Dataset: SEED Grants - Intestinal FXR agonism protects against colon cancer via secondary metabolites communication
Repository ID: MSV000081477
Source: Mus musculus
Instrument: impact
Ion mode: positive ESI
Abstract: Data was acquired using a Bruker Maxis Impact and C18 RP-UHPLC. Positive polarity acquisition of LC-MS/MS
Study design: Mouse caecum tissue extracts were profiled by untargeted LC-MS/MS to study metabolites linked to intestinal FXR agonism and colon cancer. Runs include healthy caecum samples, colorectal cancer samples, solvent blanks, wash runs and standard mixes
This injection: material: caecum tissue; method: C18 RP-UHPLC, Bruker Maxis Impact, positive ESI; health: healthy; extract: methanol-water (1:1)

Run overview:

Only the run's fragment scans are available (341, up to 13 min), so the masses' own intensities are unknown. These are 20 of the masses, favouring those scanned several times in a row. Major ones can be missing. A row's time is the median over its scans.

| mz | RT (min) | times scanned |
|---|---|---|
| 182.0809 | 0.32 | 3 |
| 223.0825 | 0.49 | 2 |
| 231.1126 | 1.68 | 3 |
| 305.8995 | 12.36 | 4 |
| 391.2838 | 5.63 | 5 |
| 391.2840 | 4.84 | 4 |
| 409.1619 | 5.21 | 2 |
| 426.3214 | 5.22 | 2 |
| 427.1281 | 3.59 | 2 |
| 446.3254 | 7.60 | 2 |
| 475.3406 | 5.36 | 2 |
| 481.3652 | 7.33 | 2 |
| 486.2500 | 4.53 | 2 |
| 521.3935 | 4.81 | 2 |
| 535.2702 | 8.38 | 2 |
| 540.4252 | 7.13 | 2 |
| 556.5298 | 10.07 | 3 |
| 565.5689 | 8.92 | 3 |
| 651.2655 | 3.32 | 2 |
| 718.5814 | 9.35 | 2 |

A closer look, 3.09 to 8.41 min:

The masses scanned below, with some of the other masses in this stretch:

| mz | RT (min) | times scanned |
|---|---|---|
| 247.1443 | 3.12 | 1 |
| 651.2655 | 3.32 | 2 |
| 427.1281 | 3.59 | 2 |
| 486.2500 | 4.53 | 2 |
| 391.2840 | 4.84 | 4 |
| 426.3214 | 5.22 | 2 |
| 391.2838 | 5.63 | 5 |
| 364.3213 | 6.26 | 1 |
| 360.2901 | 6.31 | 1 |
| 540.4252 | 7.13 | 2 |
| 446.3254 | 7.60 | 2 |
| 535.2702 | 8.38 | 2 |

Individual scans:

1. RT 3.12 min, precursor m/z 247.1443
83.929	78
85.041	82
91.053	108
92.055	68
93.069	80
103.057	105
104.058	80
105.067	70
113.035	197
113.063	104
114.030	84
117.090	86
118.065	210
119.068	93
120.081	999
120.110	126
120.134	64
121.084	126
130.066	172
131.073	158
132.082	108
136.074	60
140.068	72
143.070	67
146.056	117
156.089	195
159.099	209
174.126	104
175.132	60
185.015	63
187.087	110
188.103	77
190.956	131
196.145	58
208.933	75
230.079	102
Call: Best ion formula, uncertain: C14H19N2O2+.
Assigned peaks:
  93.069 = C7H9+ (loss of C7H10N2O2)
  113.035 = C4H5N2O2+ (loss of C10H14)
  117.090 = C6H13O2+ (loss of C8H6N2)
  118.065 = C8H8N+ (loss of C6H11NO2)
  120.081 = C8H10N+ (loss of C6H9NO2)
  130.066 = C9H8N+ (loss of C5H11NO2)
  131.073 = C9H9N+•

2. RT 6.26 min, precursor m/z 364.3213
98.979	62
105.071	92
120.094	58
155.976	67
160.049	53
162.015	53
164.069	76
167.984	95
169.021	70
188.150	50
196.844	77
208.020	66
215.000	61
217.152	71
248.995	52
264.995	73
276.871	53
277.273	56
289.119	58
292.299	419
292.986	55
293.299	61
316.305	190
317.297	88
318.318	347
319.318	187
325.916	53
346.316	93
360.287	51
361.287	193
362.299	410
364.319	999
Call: The ion is C23H42NO2+.

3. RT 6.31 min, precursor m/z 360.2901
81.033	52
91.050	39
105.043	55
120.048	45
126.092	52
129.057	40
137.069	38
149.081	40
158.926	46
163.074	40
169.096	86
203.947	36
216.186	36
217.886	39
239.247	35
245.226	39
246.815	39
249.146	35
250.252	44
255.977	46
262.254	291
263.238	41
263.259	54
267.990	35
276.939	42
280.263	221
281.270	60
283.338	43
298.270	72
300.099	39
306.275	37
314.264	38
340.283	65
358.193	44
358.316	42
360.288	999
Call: Precursor loses HF to 340.283. No formula scored well. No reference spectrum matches.

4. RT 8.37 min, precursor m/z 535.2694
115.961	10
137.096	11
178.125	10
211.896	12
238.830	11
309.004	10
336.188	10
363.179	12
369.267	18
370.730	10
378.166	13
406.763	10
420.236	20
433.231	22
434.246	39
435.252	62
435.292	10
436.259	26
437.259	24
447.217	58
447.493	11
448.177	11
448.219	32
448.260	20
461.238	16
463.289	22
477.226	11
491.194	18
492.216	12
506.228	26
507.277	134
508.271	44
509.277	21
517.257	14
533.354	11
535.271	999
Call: Best ion formula, uncertain: C33H35N4O3+.
Assigned peaks:
  137.096 = C9H13O+
  434.246 = C31H32NO+ (loss of C2H3N3O2)
  435.252 = C29H31N4+ (loss of C4H4O3)
  436.259 = C29H32N4+•
  437.259 = C30H33N2O+ (loss of C3H2N2O2)
  447.217 = C29H27N4O+ (loss of C4H8O2)
  477.226 = C30H29N4O2+ (loss of C3H6O)
  506.228 = C31H30N4O3+•
  507.277 = C32H35N4O2+ (loss of CO)
  517.257 = C33H33N4O2+ (loss of H2O)

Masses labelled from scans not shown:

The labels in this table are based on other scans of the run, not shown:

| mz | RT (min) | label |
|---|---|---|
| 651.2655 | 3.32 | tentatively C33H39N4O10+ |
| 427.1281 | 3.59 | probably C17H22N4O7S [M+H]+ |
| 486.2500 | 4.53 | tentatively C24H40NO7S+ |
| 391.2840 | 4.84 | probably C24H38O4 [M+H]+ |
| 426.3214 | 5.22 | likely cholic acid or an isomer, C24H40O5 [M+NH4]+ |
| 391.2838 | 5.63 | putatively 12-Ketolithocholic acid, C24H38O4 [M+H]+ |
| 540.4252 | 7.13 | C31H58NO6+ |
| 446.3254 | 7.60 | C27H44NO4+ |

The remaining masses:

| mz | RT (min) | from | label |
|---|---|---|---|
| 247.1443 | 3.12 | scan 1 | tentatively C14H19N2O2+ |
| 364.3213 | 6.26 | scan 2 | probably C23H42NO2+ |
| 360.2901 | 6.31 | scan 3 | unknown |
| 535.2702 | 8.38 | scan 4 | tentatively C33H35N4O3+ |